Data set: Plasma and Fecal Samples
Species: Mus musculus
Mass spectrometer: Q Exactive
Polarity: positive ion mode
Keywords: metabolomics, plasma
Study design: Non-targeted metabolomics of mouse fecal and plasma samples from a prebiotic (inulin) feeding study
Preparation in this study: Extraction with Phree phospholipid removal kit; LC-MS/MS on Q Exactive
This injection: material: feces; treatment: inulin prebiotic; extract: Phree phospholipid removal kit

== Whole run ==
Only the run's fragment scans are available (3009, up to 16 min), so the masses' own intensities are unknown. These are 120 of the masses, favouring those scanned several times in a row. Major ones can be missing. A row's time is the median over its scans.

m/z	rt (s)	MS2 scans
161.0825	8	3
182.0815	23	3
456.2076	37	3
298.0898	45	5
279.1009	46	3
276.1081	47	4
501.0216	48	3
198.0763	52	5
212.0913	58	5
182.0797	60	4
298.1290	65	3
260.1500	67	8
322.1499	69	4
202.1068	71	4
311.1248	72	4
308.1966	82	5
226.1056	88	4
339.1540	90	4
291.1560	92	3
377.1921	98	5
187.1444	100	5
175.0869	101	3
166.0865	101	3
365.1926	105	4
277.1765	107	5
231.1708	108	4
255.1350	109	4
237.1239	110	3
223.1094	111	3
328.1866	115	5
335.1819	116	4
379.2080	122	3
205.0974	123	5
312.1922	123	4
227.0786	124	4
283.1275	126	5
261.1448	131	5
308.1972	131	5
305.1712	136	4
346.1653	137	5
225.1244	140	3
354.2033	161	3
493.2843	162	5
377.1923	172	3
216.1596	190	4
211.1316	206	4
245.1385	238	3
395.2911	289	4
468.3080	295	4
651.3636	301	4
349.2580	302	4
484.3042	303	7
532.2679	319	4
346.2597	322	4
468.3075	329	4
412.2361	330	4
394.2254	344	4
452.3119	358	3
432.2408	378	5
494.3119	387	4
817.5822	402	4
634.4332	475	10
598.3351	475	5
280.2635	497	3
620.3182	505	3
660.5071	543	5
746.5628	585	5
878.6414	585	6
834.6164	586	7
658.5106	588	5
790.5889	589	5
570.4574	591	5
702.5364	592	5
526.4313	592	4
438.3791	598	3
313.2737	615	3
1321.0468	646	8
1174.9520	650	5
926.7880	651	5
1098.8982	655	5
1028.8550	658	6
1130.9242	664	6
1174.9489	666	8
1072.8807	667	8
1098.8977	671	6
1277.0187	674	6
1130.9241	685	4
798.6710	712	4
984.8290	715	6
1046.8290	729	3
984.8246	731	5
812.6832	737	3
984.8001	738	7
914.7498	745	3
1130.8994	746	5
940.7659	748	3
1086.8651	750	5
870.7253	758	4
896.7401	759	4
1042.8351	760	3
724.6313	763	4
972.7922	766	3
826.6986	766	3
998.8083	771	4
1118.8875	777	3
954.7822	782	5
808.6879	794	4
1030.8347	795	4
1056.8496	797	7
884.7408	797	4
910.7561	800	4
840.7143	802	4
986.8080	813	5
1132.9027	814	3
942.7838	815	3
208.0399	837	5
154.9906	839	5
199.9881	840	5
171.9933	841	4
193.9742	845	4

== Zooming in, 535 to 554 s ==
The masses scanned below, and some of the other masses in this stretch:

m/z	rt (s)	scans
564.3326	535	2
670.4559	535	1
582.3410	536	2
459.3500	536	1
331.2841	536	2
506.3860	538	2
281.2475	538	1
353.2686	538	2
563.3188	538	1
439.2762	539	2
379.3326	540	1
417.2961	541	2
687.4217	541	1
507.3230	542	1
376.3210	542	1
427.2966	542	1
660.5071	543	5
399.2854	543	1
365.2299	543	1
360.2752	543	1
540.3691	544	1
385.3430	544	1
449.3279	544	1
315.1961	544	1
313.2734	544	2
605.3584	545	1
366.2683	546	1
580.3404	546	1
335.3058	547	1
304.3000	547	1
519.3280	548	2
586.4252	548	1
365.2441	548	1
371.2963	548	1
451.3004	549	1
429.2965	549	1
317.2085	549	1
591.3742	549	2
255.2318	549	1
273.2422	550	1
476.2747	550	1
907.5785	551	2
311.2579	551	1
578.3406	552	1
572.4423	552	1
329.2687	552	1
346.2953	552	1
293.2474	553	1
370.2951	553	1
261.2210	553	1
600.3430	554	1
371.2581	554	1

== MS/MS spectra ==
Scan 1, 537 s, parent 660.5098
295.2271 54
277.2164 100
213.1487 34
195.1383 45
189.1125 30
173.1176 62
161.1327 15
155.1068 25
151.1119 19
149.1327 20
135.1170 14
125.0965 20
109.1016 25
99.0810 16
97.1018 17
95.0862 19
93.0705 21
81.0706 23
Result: Small ions: 173.1176 C9H17O3+, 161.1327 C12H17+, 155.1068 C9H15O2+, 149.1327 C11H17+, 135.1170 C10H15+, 125.0965 C8H13O+, 109.1016 C8H13+, 99.0810 C6H11O+, 97.1018 C7H13+, 95.0862 C7H11+, 93.0705 C7H9+, 81.0706 C6H9+. Tentative formulas, best first: C42H66N3O3+ 0.20.

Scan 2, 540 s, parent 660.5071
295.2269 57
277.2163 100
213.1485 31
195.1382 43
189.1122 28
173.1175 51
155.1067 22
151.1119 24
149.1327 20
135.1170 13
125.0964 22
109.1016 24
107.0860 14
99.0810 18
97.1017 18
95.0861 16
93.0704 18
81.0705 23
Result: Small ions: 173.1175 C9H17O3+, 151.1119 C10H15O+, 149.1327 C11H17+, 135.1170 C10H15+, 125.0964 C8H13O+, 109.1016 C8H13+, 107.0860 C8H11+, 99.0810 C6H11O+, 97.1017 C7H13+, 95.0861 C7H11+, 93.0704 C7H9+, 81.0705 C6H9+. Tentative formulas, best first: C36H70NO9+ 0.19.

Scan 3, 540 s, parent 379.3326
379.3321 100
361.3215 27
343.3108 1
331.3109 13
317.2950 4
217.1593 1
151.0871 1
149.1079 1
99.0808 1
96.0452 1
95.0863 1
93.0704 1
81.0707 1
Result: Composition C23H43N2O2+; not identified further. Confidence 1.00.
Annotated peaks:
  317.2950 = C21H37N2+
  331.3109 = C22H39N2+
  361.3215 = C23H41N2O+
  379.3321 = C23H43N2O2+ (precursor)

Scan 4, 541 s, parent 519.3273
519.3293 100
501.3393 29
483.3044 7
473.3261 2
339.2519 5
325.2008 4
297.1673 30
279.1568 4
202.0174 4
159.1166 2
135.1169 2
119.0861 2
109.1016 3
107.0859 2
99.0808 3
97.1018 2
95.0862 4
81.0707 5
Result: Small ions: 159.1166 C12H15+, 135.1169 C10H15+, 119.0861 C9H11+, 109.1016 C8H13+, 107.0859 C8H11+, 99.0808 C6H11O+, 97.1018 C7H13+, 95.0862 C7H11+, 81.0707 C6H9+.

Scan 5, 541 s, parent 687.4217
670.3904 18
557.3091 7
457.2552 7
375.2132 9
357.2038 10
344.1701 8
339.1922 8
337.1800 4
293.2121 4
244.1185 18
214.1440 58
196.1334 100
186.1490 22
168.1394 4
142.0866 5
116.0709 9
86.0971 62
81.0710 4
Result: C33H59N4O11+; most likely C33H55N3O11 as [M+NH4]+. No structure assigned. Confidence 0.90.
Annotated peaks:
  86.0971 = C5H12N+
  116.0709 = C5H10NO2+
  142.0866 = C7H12NO2+
  168.1394 = C10H18NO+
  186.1490 = C10H20NO2+
  196.1334 = C11H18NO2+
  214.1440 = C11H20NO3+
  244.1185 = C11H18NO5+
  339.1922 = C17H27N2O5+
  344.1701 = C16H26NO7+
  357.2038 = C17H29N2O6+
  457.2552 = C22H37N2O8+
  670.3904 = C33H56N3O11+
Possible structures for C33H55N3O11 [M+NH4]+ (probability):
  CC(C)C1OC(=O)C(C(C)C)N(C)C(=O)C(C(C)C)OC(=O)C(C(C)C(=O)O)N(C)C(=O)C(C(C)C)OC(=O)C(C(C)C)N(C)C1=O (in silico), p=0.20
  CC(C)C1OC(=O)C(C(C)C)N(C)C(=O)C(C(C)C)OC(=O)C(C(C)C)N(C)C(=O)C(C(C)C(=O)O)OC(=O)C(C(C)C)N(C)C1=O (in silico), p=0.03
  something else, p=0.77

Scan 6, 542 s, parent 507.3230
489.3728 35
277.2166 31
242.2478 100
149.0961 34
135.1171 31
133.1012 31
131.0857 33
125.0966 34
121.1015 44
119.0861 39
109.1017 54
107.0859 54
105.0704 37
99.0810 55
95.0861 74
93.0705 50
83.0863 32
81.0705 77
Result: Small ions: 135.1171 C10H15+, 133.1012 C10H13+, 131.0857 C10H11+, 125.0966 C8H13O+, 121.1015 C9H13+, 119.0861 C9H11+, 109.1017 C8H13+, 107.0859 C8H11+, 105.0704 C8H9+, 99.0810 C6H11O+, 95.0861 C7H11+, 93.0705 C7H9+, 83.0863 C6H11+, 81.0705 C6H9+. Tentative formulas, best first: C31H43N2O4+ 0.11.

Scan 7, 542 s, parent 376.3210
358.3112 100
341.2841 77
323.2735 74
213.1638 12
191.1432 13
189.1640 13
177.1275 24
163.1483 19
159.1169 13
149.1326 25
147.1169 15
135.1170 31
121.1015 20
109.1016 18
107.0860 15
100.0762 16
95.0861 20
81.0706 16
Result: Tentatively CC(CCC(N)=O)C1CCC2C3CCC4CC(O)CCC4(C)C3CCC12C or a related isomer (C24H41NO2, [M+H]+). Confidence 0.52.
Annotated peaks:
  81.0706 = C6H9+
  95.0861 = C7H11+
  100.0762 = C5H10NO+
  107.0860 = C8H11+
  109.1016 = C8H13+
  121.1015 = C9H13+
  135.1170 = C10H15+
  147.1169 = C11H15+
  149.1326 = C11H17+
  159.1169 = C12H15+
  163.1483 = C12H19+
  177.1275 = C12H17O+
  189.1640 = C14H21+
  191.1432 = C13H19O+
  323.2735 = C24H35+
  341.2841 = C24H37O+
  358.3112 = C24H40NO+
Possible structures for C24H41NO2 [M+H]+ (probability):
  CC(CCC(N)=O)C1CCC2C3CCC4CC(O)CCC4(C)C3CCC12C, p=0.36
  CC(CCC(N)=O)C1CCC2C3C(O)CC4CCCCC4(C)C3CCC12C, p=0.13
  something else, p=0.51

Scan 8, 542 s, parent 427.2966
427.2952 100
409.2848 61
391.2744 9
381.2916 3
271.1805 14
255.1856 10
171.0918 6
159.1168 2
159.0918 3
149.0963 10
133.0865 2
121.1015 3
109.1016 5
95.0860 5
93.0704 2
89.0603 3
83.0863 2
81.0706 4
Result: Composition C26H39N2O3+; not identified further. Confidence 0.97.
Annotated peaks:
  81.0706 = C6H9+
  95.0860 = C7H11+
  109.1016 = C8H13+
  121.1015 = C9H13+
  149.0963 = C10H13O+
  159.0918 = C10H11N2+
  171.0918 = C11H11N2+
  255.1856 = C17H23N2+
  271.1805 = C17H23N2O+
  381.2916 = C25H37N2O+
  391.2744 = C26H35N2O+
  409.2848 = C26H37N2O2+
  427.2952 = C26H39N2O3+ (precursor)

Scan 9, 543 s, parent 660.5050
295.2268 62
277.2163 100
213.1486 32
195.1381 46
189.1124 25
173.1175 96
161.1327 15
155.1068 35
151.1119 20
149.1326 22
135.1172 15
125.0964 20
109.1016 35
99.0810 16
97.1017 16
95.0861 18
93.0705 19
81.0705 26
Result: Ion formula probably C36H70NO9+. This ion alone may not settle the call. Confidence 0.53.
Annotated peaks:
  81.0705 = C6H9+
  93.0705 = C7H9+
  95.0861 = C7H11+
  97.1017 = C7H13+
  99.0810 = C6H11O+
  109.1016 = C8H13+
  125.0964 = C8H13O+
  135.1172 = C10H15+
  149.1326 = C11H17+
  151.1119 = C10H15O+
  155.1068 = C9H15O2+
  161.1327 = C12H17+
  173.1175 = C9H17O3+
  189.1124 = C9H17O4+
  195.1381 = C12H19O2+
  213.1486 = C12H21O3+
  277.2163 = C18H29O2+
  295.2268 = C18H31O3+

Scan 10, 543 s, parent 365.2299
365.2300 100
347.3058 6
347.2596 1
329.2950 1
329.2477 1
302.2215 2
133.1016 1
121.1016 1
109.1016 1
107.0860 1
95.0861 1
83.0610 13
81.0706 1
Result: Composition C19H34NaO5+; not identified further. This ion alone may not settle the call.

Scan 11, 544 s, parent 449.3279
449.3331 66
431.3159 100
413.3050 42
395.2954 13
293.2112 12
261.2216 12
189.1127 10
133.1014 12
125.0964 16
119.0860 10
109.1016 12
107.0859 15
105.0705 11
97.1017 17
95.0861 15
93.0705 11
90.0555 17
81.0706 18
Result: Precursor loses 3 H2O to 395.2954. Small ions: 133.1014 C10H13+, 125.0964 C8H13O+, 119.0860 C9H11+, 109.1016 C8H13+, 107.0859 C8H11+, 105.0705 C8H9+, 97.1017 C7H13+, 95.0861 C7H11+, 93.0705 C7H9+, 90.0555 C3H8NO2+, 81.0706 C6H9+.

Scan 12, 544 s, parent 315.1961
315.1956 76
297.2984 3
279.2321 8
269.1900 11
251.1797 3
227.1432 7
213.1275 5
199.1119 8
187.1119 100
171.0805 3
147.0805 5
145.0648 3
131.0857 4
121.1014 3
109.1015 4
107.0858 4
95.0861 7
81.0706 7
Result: Tentative: 1,4a-dimethyl-9-oxo-7-propan-2-yl-3,4,10,10a-tetrahydro-2H-phenanthrene-1-carboxylic acid (C20H26O3, [M+H]+), c12cc(C(C)C)ccc1C1(C)CCCC(C)(C(=O)O)C1CC2=O, or a close isomer.
Annotated peaks:
  131.0857 = C10H11+
  145.0648 = C10H9O+
  147.0805 = C10H11O+
  171.0805 = C12H11O+
  187.1119 = C13H15O+
  199.1119 = C14H15O+
  213.1275 = C15H17O+
  227.1432 = C16H19O+
  251.1797 = C19H23+
  269.1900 = C19H25O+
  315.1956 = C20H27O3+ (precursor)

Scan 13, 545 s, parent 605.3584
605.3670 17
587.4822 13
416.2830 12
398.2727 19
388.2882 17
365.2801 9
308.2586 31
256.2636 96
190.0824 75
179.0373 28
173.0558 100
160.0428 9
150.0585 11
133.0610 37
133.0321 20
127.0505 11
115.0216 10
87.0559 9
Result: Small ions: 173.0558 C6H9N2O4+, 127.0505 C5H7N2O2+, 87.0559 C3H7N2O+.

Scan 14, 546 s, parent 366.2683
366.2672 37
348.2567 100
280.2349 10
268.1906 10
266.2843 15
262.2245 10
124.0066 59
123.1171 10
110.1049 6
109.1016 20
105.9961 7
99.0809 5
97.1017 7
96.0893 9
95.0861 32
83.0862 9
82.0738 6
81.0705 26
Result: C18H40NO4S+; most likely C18H39NO4S as [M+H]+. No structure assigned. Confidence 0.94.
Annotated peaks:
  81.0705 = C6H9+
  83.0862 = C6H11+
  95.0861 = C7H11+
  97.1017 = C7H13+
  99.0809 = C6H11O+
  105.9961 = C2H4NO2S+
  109.1016 = C8H13+
  123.1171 = C9H15+
  124.0066 = C2H6NO3S+
  266.2843 = C18H36N+
  348.2567 = C18H38NO3S+
  366.2672 = C18H40NO4S+ (precursor)
Possible structures for C18H39NO4S [M+H]+ (probability):
  2-amino-3-hydroxy-octadecane-1-sulfonate, CCCCCCCCCCCCCCCC(O)C(N)CS(=O)(=O)O, p=0.49
  something else, p=0.51

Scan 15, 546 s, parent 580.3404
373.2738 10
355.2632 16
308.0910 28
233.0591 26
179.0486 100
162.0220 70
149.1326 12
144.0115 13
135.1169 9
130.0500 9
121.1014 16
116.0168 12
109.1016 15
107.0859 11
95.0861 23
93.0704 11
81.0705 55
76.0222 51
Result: C30H50N3O6S+; most likely C30H49N3O6S as [M+H]+. No structure assigned. Confidence 0.89.
Annotated peaks:
  76.0222 = C2H6NS+
  81.0705 = C6H9+
  93.0704 = C7H9+
  95.0861 = C7H11+
  107.0859 = C8H11+
  109.1016 = C8H13+
  116.0168 = C4H6NOS+
  121.1014 = C9H13+
  130.0500 = C5H8NO3+
  135.1169 = C10H15+
  144.0115 = C5H6NO2S+
  149.1326 = C11H17+
  162.0220 = C5H8NO3S+
  355.2632 = C24H35O2+
  373.2738 = C24H37O3+
Possible structures for C30H49N3O6S [M+H]+ (probability):
  CC(C)=CCCC(C)=CCCC(C)=CCCC(C)=CCSCC(NC(=O)CCC(N)C(=O)O)C(=O)NCC(=O)O, p=0.47
  CC(C)=CCCC(C)=CCCC(C)=CCCC(C)=CCNC(CCC(=O)NC(CS)C(=O)NCC(=O)O)C(=O)O, p=0.14
  something else, p=0.39

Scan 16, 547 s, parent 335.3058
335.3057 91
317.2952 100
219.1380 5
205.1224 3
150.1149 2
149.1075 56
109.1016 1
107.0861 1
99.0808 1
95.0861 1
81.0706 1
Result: Composition C21H39N2O+; not identified further. Confidence 0.99.
Annotated peaks:
  149.1075 = C9H13N2+
  317.2952 = C21H37N2+
  335.3057 = C21H39N2O+ (precursor)

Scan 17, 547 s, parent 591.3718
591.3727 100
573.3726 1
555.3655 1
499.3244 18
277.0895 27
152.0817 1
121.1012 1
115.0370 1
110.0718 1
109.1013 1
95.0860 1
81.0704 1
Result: Tentative formulas, best first: C28H56NaO11+ 0.42.

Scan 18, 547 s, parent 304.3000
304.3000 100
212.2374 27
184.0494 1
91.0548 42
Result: Composition C21H38N+; not identified further. Confidence 1.00.
Annotated peaks:
  91.0548 = C7H7+
  212.2374 = C14H30N+
  304.3000 = C21H38N+ (precursor)

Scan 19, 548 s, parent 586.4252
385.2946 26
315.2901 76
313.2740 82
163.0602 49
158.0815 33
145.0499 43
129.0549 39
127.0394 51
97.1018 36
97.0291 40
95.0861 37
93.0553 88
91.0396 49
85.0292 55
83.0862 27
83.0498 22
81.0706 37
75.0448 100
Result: Small ions: 158.0815 C7H12NO3+, 129.0549 C6H9O3+, 127.0394 C6H7O3+, 97.1018 C7H13+, 97.0291 C5H5O2+, 95.0861 C7H11+, 93.0553 C3H9O3+, 91.0396 C3H7O3+, 85.0292 C4H5O2+, 83.0862 C6H11+, 83.0498 C5H7O+, 81.0706 C6H9+, 75.0448 C3H7O2+. Tentative formulas, best first: C32H61NO6P+ 0.11.

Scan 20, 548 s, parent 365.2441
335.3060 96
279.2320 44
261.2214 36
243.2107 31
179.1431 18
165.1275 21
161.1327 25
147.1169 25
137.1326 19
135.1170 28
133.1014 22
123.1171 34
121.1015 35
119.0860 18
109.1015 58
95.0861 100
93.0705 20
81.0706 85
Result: Small ions: 161.1327 C12H17+, 147.1169 C11H15+, 137.1326 C10H17+, 135.1170 C10H15+, 133.1014 C10H13+, 123.1171 C9H15+, 121.1015 C9H13+, 119.0860 C9H11+, 109.1015 C8H13+, 95.0861 C7H11+, 93.0705 C7H9+, 81.0706 C6H9+.

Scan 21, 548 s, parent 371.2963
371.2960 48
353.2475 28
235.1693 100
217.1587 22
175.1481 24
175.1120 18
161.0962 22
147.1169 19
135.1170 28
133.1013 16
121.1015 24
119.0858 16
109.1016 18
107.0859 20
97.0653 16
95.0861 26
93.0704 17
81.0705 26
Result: C25H39O2+; most likely C25H42O4 as [M+H-2H2O]+. No structure assigned. Confidence 0.81.
Annotated peaks:
  81.0705 = C6H9+
  93.0704 = C7H9+
  95.0861 = C7H11+
  97.0653 = C6H9O+
  107.0859 = C8H11+
  109.1016 = C8H13+
  119.0858 = C9H11+
  121.1015 = C9H13+
  133.1013 = C10H13+
  135.1170 = C10H15+
  147.1169 = C11H15+
  161.0962 = C11H13O+
  175.1120 = C12H15O+
  175.1481 = C13H19+
  217.1587 = C15H21O+
  235.1693 = C15H23O2+
  371.2960 = C25H39O2+ (precursor)
Possible structures for C25H42O4 [M+H-2H2O]+ (probability):
  Homochenodeoxycholic acid, CC(CCCC(=O)O)C1CCC2C3C(O)CC4CC(O)CCC4(C)C3CCC12C, p=0.07
  CC(CC(C)C1CCC2C3C(O)CC4CC(O)CCC4(C)C3CCC12C)C(=O)O, p=0.06
  CC(CCC(=O)O)C1CCCC2C3C(O)CC4CC(O)CCC4(C)C3CCC12C, p=0.05
  something else, p=0.82

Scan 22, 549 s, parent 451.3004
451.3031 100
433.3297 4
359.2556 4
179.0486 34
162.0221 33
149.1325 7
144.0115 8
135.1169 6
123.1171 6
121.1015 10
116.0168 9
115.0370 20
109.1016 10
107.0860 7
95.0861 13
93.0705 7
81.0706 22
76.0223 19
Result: Small ions: 149.1325 C11H17+, 135.1169 C10H15+, 123.1171 C9H15+, 121.1015 C9H13+, 109.1016 C8H13+, 107.0860 C8H11+, 95.0861 C7H11+, 93.0705 C7H9+, 81.0706 C6H9+.

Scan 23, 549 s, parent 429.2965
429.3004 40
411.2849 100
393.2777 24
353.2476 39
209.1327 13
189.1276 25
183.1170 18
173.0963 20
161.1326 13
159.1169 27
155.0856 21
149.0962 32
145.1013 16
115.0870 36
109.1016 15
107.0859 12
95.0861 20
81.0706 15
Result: Small ions: 161.1326 C12H17+, 159.1169 C12H15+, 155.0856 C12H11+, 145.1013 C11H13+, 115.0870 C5H11N2O+, 109.1016 C8H13+, 107.0859 C8H11+, 95.0861 C7H11+, 81.0706 C6H9+.

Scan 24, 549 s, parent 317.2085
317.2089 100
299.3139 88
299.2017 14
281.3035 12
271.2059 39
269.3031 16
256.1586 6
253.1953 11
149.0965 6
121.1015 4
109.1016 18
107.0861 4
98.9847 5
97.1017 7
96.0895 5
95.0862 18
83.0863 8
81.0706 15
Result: Composition C18H30NaO3+; not identified further. This ion alone may not settle the call.

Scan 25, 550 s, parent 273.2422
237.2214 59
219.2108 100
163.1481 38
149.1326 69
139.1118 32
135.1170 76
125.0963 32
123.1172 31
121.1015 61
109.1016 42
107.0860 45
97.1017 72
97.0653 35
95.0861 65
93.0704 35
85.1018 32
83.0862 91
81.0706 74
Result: C16H33O3+; most likely C16H32O3 as [M+H]+. No structure assigned. Confidence 0.98.
Annotated peaks:
  81.0706 = C6H9+
  83.0862 = C6H11+
  85.1018 = C6H13+
  93.0704 = C7H9+
  95.0861 = C7H11+
  97.0653 = C6H9O+
  97.1017 = C7H13+
  107.0860 = C8H11+
  109.1016 = C8H13+
  121.1015 = C9H13+
  123.1172 = C9H15+
  125.0963 = C8H13O+
  135.1170 = C10H15+
  139.1118 = C9H15O+
  149.1326 = C11H17+
  219.2108 = C16H27+
  237.2214 = C16H29O+
Possible structures for C16H32O3 [M+H]+ (probability):
  16-hydroxypalmitic acid, O=C(O)CCCCCCCCCCCCCCCO, p=0.15
  something else, p=0.85

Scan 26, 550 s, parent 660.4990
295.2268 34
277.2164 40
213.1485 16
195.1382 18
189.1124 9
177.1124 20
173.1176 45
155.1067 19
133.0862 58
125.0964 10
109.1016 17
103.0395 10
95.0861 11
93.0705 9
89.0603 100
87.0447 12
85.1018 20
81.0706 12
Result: Small ions: 173.1176 C9H17O3+, 133.0862 C6H13O3+, 125.0964 C8H13O+, 109.1016 C8H13+, 103.0395 C4H7O3+, 95.0861 C7H11+, 93.0705 C7H9+, 89.0603 C4H9O2+, 87.0447 C4H7O2+, 85.1018 C6H13+, 81.0706 C6H9+.

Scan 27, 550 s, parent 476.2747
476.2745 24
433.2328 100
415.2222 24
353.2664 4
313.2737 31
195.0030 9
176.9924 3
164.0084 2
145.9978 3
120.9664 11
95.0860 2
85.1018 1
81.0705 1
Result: C21H44NO7P, seen as [M+Na]+: LPE 16:0.
Annotated peaks:
  85.1018 = C6H13+
  95.0860 = C7H11+
  145.9978 = C2H6NNaO3P+
  164.0084 = C2H8NNaO4P+
  176.9924 = C3H7NaO5P+
  195.0030 = C3H9NaO6P+
  313.2737 = C19H37O3+
  353.2664 = C19H38NaO4+
  415.2222 = C19H37NaO6P+
  433.2328 = C19H39NaO7P+
  476.2745 = C21H44NNaO7P+ (precursor)

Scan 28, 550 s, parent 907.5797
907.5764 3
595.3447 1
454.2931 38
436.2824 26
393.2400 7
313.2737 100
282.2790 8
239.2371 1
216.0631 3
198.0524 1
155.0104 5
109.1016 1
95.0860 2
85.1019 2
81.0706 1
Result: Appears at about the same time as scan 27, and together they fit one molecule, C21H44NO7P, as [M+Na]+ there and [2M+H]+ here. The ion is then C42H89N2O14P2+.
Annotated peaks:
  155.0104 = C3H8O5P+
  282.2790 = C18H36NO+
  313.2737 = C19H37O3+
  436.2824 = C21H43NO6P+
  454.2931 = C21H45NO7P+
  907.5764 = C42H89N2O14P2+ (precursor)

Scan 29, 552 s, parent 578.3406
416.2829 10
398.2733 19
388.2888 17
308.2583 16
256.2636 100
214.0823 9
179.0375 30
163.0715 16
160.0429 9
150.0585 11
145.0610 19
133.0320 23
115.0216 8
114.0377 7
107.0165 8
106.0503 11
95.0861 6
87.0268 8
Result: Small ions: 145.0610 C5H9N2O3+, 106.0503 C3H8NO3+, 95.0861 C7H11+.

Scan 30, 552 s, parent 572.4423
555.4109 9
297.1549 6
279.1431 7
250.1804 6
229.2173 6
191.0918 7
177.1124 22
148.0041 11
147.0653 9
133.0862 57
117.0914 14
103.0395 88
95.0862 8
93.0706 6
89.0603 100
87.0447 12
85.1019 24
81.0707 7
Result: Small ions: 133.0862 C6H13O3+, 117.0914 C6H13O2+, 103.0395 C4H7O3+, 95.0862 C7H11+, 93.0706 C7H9+, 89.0603 C4H9O2+, 87.0447 C4H7O2+, 85.1019 C6H13+, 81.0707 C6H9+.

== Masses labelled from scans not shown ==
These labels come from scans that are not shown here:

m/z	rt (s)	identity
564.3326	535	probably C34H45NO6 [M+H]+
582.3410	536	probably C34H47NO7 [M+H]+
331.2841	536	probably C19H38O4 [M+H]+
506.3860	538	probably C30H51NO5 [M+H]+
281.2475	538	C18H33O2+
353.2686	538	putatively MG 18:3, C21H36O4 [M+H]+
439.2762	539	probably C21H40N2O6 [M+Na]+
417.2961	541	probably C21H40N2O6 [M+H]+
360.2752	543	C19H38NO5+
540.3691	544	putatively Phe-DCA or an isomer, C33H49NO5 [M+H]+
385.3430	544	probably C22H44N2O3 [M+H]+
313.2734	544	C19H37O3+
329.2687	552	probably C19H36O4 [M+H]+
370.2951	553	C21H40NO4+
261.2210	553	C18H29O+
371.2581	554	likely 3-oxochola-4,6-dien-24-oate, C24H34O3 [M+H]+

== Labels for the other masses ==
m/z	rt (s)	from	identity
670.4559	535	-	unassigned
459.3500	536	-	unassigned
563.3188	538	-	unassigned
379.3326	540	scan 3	C23H43N2O2+
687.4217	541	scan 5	probably C33H55N3O11 [M+NH4]+
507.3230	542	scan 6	unassigned
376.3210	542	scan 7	tentatively CC(CCC(N)=O)C1CCC2C3CCC4CC(O)CCC4(C)C3CCC12C or an isomer, C24H41NO2 [M+H]+
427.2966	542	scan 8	C26H39N2O3+
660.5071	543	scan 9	tentatively C36H70NO9+
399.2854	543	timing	probably [M+H-H2O]+ of the molecule that gives 417.2961 (C21H40N2O6)
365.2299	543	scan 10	probably C19H34NaO5+
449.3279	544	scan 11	unassigned
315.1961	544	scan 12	tentatively 1,4a-dimethyl-9-oxo-7-propan-2-yl-3,4,10,10a-tetrahydro-2H-phenanthrene-1-carboxylic acid or an isomer, C20H26O3 [M+H]+
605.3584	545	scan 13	unassigned
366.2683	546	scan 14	probably C18H39NO4S [M+H]+
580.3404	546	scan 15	probably C30H49N3O6S [M+H]+
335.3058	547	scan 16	C21H39N2O+
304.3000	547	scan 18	C21H38N+
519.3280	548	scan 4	unassigned
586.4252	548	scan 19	unassigned
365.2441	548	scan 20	unassigned
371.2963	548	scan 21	probably C25H42O4 [M+H-2H2O]+
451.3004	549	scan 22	unassigned
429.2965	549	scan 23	unassigned
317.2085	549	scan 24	probably C18H30NaO3+
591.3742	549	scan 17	unassigned
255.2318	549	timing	probably [M+H-H2O]+ of the molecule that gives 273.2422 (C16H32O3)
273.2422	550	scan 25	probably C16H32O3 [M+H]+
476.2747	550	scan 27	putatively LPE 16:0, C21H44NO7P [M+Na]+
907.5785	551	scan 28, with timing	probably [2M+H]+ of the molecule that gives 476.2747 (putatively LPE 16:0)
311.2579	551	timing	probably [M+H-H2O]+ of the molecule that gives 329.2687 (C19H36O4)
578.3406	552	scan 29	unassigned
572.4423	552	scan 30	unassigned
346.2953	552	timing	probably [M+NH4]+ of the molecule that gives 329.2687 (C19H36O4)
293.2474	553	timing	probably [M+H-2H2O]+ of the molecule that gives 329.2687 (C19H36O4)
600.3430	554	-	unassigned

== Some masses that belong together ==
- At 541 s, 2 masses probably come from one molecule, C21H40N2O6: 417.2961 [M+H]+ and 399.2854 [M+H-H2O]+.
- At 550 s, 2 masses probably come from one molecule, C16H32O3: 273.2422 [M+H]+ and 255.2318 [M+H-H2O]+.
- At 550 s, 2 masses probably come from one molecule, putatively LPE 16:0 (C21H44NO7P): 476.2747 [M+Na]+ and 907.5785 [2M+H]+.
- At 552 s, 4 masses probably come from one molecule, C19H36O4: 329.2687 [M+H]+, 346.2953 [M+NH4]+, 311.2579 [M+H-H2O]+ and 293.2474 [M+H-2H2O]+.